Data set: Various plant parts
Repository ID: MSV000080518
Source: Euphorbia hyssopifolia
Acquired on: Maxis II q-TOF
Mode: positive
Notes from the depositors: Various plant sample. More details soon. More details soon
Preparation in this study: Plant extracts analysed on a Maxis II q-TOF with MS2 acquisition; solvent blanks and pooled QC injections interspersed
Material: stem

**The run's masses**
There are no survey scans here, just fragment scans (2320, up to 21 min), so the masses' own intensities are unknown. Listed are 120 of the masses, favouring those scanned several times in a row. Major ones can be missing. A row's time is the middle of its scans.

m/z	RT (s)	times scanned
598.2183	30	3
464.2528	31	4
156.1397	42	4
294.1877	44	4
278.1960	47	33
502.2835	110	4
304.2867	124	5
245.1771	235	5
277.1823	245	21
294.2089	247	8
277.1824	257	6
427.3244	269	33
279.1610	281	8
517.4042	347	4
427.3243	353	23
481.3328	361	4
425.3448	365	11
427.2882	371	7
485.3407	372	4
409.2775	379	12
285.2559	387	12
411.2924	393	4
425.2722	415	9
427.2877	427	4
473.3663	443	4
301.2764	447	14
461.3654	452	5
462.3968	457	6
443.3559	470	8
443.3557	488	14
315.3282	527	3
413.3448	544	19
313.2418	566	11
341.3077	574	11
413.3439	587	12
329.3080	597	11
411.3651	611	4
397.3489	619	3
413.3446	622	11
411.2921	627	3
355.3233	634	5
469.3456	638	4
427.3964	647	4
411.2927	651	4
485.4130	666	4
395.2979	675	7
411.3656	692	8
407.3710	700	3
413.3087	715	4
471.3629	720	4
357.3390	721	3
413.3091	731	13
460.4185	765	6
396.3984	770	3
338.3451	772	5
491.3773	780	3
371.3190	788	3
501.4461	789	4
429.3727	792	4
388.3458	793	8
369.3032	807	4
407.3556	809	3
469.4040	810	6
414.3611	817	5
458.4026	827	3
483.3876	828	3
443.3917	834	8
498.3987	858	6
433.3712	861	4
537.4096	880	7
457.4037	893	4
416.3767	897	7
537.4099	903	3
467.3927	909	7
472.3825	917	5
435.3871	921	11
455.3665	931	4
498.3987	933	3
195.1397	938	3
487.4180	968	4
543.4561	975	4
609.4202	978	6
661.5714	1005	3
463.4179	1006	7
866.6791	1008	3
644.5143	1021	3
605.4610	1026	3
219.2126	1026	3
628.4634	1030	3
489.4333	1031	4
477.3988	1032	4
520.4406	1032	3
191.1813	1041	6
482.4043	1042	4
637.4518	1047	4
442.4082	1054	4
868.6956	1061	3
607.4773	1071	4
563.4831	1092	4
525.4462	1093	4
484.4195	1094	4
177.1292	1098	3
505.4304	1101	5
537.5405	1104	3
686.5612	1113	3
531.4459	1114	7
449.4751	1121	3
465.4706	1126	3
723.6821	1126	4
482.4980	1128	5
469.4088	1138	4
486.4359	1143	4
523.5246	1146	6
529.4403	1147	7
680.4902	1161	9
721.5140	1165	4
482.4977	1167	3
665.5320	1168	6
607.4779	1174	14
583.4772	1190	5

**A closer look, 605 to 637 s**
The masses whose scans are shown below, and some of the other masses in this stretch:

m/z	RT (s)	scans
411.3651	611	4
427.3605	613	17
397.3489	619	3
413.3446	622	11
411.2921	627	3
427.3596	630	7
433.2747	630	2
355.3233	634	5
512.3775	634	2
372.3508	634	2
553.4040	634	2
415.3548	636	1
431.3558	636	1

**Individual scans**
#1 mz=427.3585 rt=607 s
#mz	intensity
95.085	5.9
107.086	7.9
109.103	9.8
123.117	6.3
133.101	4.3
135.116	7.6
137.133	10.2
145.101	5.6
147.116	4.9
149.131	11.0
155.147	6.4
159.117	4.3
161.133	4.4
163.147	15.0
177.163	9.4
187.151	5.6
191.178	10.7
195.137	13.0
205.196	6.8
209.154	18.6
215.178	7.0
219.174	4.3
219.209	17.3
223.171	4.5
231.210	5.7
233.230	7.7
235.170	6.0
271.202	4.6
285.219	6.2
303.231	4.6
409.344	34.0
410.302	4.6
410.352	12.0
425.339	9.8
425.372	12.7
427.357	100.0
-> Fragments: 409.344 C29H45O+, 209.154 C13H21O2+, 195.137 C12H19O2+. Likely formula C29H46O2 ([M+H]+, ion C29H47O2+). Estimated probability 0.87.

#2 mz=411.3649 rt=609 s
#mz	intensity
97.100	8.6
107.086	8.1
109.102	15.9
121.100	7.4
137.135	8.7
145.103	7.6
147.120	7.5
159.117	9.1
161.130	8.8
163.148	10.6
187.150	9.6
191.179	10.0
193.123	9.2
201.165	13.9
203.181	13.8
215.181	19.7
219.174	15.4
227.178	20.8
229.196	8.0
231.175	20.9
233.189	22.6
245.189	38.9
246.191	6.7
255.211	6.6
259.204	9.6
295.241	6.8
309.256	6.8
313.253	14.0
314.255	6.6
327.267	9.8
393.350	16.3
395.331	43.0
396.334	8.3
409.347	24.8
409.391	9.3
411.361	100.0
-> Fragment formulas: 395.331 C28H43O+, 245.189 C17H25O+. Ion formula C29H47O+; adduct and structure open.

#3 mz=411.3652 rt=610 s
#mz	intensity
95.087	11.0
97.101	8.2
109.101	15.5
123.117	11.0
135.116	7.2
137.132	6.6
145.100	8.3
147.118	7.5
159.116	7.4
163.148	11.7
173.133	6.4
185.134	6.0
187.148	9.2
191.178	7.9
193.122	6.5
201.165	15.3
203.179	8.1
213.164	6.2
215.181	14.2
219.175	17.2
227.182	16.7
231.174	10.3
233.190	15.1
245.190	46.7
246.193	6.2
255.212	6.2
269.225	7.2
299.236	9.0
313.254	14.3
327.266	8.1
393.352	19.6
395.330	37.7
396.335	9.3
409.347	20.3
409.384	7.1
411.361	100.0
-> Ion formula C29H47O+; adduct and structure open. Estimated probability 0.99. Likely class: Steroids and steroid derivatives.

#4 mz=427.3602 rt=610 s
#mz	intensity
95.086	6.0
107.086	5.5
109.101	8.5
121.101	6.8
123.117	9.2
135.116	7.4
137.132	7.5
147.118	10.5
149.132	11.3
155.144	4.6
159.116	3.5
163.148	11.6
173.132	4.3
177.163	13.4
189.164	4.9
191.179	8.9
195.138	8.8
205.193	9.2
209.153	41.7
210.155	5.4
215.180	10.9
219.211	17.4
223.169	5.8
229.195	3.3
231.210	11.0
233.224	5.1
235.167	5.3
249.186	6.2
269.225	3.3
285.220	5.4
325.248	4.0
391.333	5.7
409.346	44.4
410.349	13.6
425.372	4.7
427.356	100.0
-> Ion formula C29H47O2+; adduct and structure open. Estimated probability 1.00.

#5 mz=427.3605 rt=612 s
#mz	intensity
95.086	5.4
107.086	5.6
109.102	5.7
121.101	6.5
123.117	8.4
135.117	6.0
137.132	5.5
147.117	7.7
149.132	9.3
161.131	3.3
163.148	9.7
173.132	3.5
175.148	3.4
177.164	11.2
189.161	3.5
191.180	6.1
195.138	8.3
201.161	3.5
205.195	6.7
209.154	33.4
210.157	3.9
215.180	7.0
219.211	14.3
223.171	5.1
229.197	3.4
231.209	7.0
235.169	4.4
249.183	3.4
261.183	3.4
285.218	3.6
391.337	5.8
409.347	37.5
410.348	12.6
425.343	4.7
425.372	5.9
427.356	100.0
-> Fragments: 409.347 C29H45O+, 219.211 C16H27+, 215.180 C16H23+, 209.154 C13H21O2+, 195.138 C12H19O2+, 177.164 C13H21+. Ion formula C29H47O2+; adduct and structure open. Estimated probability 1.00.

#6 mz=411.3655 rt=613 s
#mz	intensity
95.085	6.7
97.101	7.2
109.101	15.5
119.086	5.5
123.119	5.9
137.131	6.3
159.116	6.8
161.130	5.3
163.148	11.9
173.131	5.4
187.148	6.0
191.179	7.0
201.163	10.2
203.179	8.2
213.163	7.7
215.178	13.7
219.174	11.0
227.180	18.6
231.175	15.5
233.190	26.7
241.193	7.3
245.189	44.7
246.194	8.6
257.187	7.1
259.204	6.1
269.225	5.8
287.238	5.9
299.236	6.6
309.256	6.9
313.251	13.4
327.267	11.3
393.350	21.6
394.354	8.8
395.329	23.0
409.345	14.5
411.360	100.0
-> Fragment formulas: 395.329 C28H43O+, 393.350 C29H45+, 245.189 C17H25O+, 233.190 C16H25O+, 227.180 C17H23+, 109.101 C8H13+. Ion formula C29H47O+; adduct and structure open. Estimated probability 1.00. Likely class: Steroids and steroid derivatives.

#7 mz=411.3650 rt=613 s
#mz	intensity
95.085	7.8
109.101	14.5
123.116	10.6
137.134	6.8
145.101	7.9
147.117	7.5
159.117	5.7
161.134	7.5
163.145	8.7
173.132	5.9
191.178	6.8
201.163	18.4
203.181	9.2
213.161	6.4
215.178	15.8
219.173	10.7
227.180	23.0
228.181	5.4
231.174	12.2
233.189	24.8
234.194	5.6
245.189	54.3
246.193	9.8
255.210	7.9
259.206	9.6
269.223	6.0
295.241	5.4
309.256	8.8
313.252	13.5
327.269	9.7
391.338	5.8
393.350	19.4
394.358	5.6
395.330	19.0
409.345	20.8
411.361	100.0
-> Fragment formulas: 245.189 C17H25O+, 233.189 C16H25O+, 227.180 C17H23+. Ion formula C29H47O+; adduct and structure open. Estimated probability 1.00. Likely class: Steroids and steroid derivatives.

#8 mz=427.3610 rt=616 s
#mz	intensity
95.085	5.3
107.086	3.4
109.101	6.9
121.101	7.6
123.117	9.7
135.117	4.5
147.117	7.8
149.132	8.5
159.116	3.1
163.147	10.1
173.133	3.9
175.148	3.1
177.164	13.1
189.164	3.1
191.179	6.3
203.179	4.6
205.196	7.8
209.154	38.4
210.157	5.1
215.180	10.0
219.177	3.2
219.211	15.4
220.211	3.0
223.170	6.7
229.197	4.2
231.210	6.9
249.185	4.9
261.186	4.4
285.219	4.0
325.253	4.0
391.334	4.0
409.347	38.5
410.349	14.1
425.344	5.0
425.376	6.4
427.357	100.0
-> Fragments: 409.347 C29H45O+, 219.211 C16H27+, 215.180 C16H23+, 209.154 C13H21O2+, 205.196 C15H25+, 177.164 C13H21+. Ion formula C29H47O2+; adduct and structure open. Estimated probability 1.00.

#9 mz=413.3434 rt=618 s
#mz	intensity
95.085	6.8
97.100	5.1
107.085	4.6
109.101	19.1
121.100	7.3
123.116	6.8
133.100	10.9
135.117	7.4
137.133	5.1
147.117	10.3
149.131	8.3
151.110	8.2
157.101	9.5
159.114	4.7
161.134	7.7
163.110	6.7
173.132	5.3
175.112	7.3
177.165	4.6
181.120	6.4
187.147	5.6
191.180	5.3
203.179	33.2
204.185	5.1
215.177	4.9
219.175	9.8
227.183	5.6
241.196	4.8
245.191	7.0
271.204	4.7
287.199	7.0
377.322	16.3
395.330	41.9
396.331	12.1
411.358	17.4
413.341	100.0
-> Assigned ions: 395.330 C28H43O+, 377.322 C28H41+, 133.100 C10H13+, 109.101 C8H13+. Ion formula C28H45O2+; adduct and structure open. Estimated probability 1.00.

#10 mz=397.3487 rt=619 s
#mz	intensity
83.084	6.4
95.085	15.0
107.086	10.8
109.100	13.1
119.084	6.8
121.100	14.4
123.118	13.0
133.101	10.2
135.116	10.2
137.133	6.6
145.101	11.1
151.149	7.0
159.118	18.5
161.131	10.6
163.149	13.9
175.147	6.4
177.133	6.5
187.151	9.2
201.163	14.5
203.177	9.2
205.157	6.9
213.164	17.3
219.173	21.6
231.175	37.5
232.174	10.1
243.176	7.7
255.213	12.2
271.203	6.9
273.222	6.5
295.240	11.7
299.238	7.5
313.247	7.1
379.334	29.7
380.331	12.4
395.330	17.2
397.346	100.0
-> Ion formula probably C28H45O+. This scan alone may not settle the call. Estimated probability 0.88.
Candidates for C28H44O [M+H]+, with the chance of each: 0.19 ergosta-5,7,24(28)-trien-3beta-ol, C=C(CCC(C)C1CCC2C3=CC=C4CC(O)CCC4(C)C3CCC21C)C(C)C; 0.05 C=C1CCC(O)CC1=CC=C1CCCC2(C)C1CCC2C(C)CCC(=C)C(C)C; 0.05 C=C(C)C(C)CCC(C)C1CCC2C3=CC=C4CC(O)CCC4(C)C3CCC21C; 0.04 C=C(CCC(C)C1CCC2C3=CC=C4CCCC(O)C4(C)C3CCC21C)C(C)C; 0.03 Vitamin D2, C=C1CCC(O)CC1=CC=C1CCCC2(C)C1CCC2C(C)C=CC(C)C(C)C; 0.64 something else

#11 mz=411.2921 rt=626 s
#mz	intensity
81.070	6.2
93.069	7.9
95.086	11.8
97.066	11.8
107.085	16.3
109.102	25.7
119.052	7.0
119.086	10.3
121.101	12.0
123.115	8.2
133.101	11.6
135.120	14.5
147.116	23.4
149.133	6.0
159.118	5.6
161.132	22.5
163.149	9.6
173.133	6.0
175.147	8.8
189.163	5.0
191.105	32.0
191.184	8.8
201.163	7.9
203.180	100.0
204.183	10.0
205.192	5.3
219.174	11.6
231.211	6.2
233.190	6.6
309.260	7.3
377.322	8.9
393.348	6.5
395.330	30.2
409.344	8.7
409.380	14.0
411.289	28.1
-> Fragment formulas: 161.132 C12H17+, 109.102 C8H13+, 107.085 C8H11+, 97.066 C6H9O+. Ion formula C27H39O3+; adduct and structure open. Estimated probability 0.99. Likely class: Prenol lipids.

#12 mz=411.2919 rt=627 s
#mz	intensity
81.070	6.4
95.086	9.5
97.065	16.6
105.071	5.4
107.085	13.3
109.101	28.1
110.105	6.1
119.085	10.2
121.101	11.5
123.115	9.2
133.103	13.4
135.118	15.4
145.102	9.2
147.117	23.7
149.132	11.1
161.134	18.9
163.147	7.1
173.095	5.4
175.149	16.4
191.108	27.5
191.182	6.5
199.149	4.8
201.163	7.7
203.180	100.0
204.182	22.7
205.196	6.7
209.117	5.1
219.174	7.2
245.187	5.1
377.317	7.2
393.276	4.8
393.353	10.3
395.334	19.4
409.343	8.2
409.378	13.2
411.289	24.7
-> Assigned product ions: 109.101 C8H13+, 97.065 C6H9O+. Ion formula C27H39O3+; adduct and structure open. Estimated probability 0.99. Likely class: Prenol lipids.

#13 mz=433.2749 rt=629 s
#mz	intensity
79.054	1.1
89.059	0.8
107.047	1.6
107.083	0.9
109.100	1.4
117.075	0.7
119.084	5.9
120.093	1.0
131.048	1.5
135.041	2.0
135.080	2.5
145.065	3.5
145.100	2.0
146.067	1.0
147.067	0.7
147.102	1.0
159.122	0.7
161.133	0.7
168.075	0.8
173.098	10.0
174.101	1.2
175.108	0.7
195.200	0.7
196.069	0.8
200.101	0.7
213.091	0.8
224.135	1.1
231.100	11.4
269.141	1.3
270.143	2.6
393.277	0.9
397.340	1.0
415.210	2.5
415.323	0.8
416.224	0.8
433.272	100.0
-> Ion formula C27H38NaO3+; adduct and structure open. Estimated probability 0.97. Likely class: Prenol lipids. This ion alone may not settle the call.

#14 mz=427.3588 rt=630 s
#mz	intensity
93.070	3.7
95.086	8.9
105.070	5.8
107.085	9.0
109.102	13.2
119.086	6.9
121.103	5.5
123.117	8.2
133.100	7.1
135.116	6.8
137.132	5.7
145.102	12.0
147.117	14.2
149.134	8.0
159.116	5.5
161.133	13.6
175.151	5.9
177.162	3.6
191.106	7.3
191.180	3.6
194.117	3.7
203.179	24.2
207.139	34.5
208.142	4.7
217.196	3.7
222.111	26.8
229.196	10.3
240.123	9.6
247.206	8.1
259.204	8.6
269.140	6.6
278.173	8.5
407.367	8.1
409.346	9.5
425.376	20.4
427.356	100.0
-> Ion formula probably C29H47O2+. Estimated probability 0.65.

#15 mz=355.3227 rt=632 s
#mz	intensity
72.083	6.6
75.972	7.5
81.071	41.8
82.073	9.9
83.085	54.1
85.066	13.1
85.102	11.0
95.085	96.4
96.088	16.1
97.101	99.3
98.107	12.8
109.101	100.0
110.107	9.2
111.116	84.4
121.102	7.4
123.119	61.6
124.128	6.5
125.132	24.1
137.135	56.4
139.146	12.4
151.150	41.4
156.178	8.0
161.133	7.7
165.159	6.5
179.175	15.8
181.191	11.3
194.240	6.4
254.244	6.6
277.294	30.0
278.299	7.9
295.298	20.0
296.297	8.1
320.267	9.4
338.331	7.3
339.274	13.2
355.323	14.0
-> Candidate ion formulas, none certain: C22H43O3+ 0.71. Assuming C22H43O3+: fragments: 109.101 C8H13+, 97.101 C7H13+, 95.085 C7H11+. Losses from the precursor: C2H4O2 to 295.298.

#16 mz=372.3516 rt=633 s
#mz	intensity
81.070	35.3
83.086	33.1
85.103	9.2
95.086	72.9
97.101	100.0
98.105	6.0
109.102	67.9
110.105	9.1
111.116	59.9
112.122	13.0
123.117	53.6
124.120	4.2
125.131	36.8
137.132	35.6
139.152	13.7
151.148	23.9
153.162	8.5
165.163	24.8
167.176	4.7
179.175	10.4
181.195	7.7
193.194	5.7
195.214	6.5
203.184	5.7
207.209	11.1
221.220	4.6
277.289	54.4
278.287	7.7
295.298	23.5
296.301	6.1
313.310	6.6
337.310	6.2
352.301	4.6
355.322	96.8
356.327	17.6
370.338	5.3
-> Assigned ions: 355.322 C22H43O3+, 97.101 C7H13+. Likely formula C22H42O3 ([M+NH4]+, ion C22H46NO3+). Estimated probability 0.97.

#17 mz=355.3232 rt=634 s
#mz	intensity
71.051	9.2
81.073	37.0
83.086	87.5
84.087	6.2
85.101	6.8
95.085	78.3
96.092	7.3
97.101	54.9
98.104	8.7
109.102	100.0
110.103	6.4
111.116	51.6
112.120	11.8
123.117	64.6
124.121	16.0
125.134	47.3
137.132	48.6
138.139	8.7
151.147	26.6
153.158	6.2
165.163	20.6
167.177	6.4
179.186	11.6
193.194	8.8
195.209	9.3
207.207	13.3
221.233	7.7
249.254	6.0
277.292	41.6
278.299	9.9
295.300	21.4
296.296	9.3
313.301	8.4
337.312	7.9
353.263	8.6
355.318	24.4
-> Appears at about the same time as scan 16, and the two masses fit one molecule, C22H42O3, as [M+NH4]+ there and [M+H]+ here. So this ion is probably C22H43O3+.

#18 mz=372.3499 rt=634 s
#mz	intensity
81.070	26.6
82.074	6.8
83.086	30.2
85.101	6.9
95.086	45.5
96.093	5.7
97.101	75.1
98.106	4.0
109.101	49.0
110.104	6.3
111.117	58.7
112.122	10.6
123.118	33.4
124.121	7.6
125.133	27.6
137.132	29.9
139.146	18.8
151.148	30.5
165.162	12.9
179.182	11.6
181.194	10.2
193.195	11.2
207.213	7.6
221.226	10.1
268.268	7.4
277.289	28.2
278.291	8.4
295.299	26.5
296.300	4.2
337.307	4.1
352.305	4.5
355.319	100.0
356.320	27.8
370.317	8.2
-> Assigned ions: 355.319 C22H43O3+, 111.117 C8H15+, 109.101 C8H13+, 97.101 C7H13+. Likely formula C22H42O3 ([M+NH4]+, ion C22H46NO3+). Estimated probability 0.97.

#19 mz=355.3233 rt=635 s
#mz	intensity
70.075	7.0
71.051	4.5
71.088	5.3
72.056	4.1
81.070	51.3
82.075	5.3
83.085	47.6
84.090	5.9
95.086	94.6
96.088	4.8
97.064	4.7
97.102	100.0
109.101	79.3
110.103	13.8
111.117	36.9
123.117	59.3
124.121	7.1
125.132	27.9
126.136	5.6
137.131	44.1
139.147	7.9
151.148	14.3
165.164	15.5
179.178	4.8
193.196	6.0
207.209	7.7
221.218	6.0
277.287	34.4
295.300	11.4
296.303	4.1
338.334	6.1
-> Appears at about the same time as scan 16, and the two masses fit one molecule, C22H42O3, as [M+NH4]+ there and [M+H]+ here. The ion is then C22H43O3+.

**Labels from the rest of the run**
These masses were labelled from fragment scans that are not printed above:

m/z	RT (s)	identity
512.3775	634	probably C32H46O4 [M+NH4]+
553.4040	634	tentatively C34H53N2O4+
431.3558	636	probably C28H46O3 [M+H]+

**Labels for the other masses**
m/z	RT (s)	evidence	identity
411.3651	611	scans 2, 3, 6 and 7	probably C29H47O+
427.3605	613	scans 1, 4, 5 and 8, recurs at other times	probably C29H46O2 [M+H]+ (perhaps background, or a peak's tail)
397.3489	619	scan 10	tentatively C28H45O+
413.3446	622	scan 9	C28H45O2+
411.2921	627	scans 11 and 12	C27H39O3+
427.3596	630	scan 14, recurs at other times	tentatively C29H47O2+ (perhaps background, or a peak's tail)
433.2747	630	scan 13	probably C27H38NaO3+
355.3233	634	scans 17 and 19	probably C22H42O3 [M+H]+
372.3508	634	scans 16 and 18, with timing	probably [M+NH4]+ of the molecule that gives 355.3233 (C22H42O3)
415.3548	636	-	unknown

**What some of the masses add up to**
- At 634 s, 2 masses probably come from one molecule, C22H42O3: 355.3233 [M+H]+ and 372.3508 [M+NH4]+.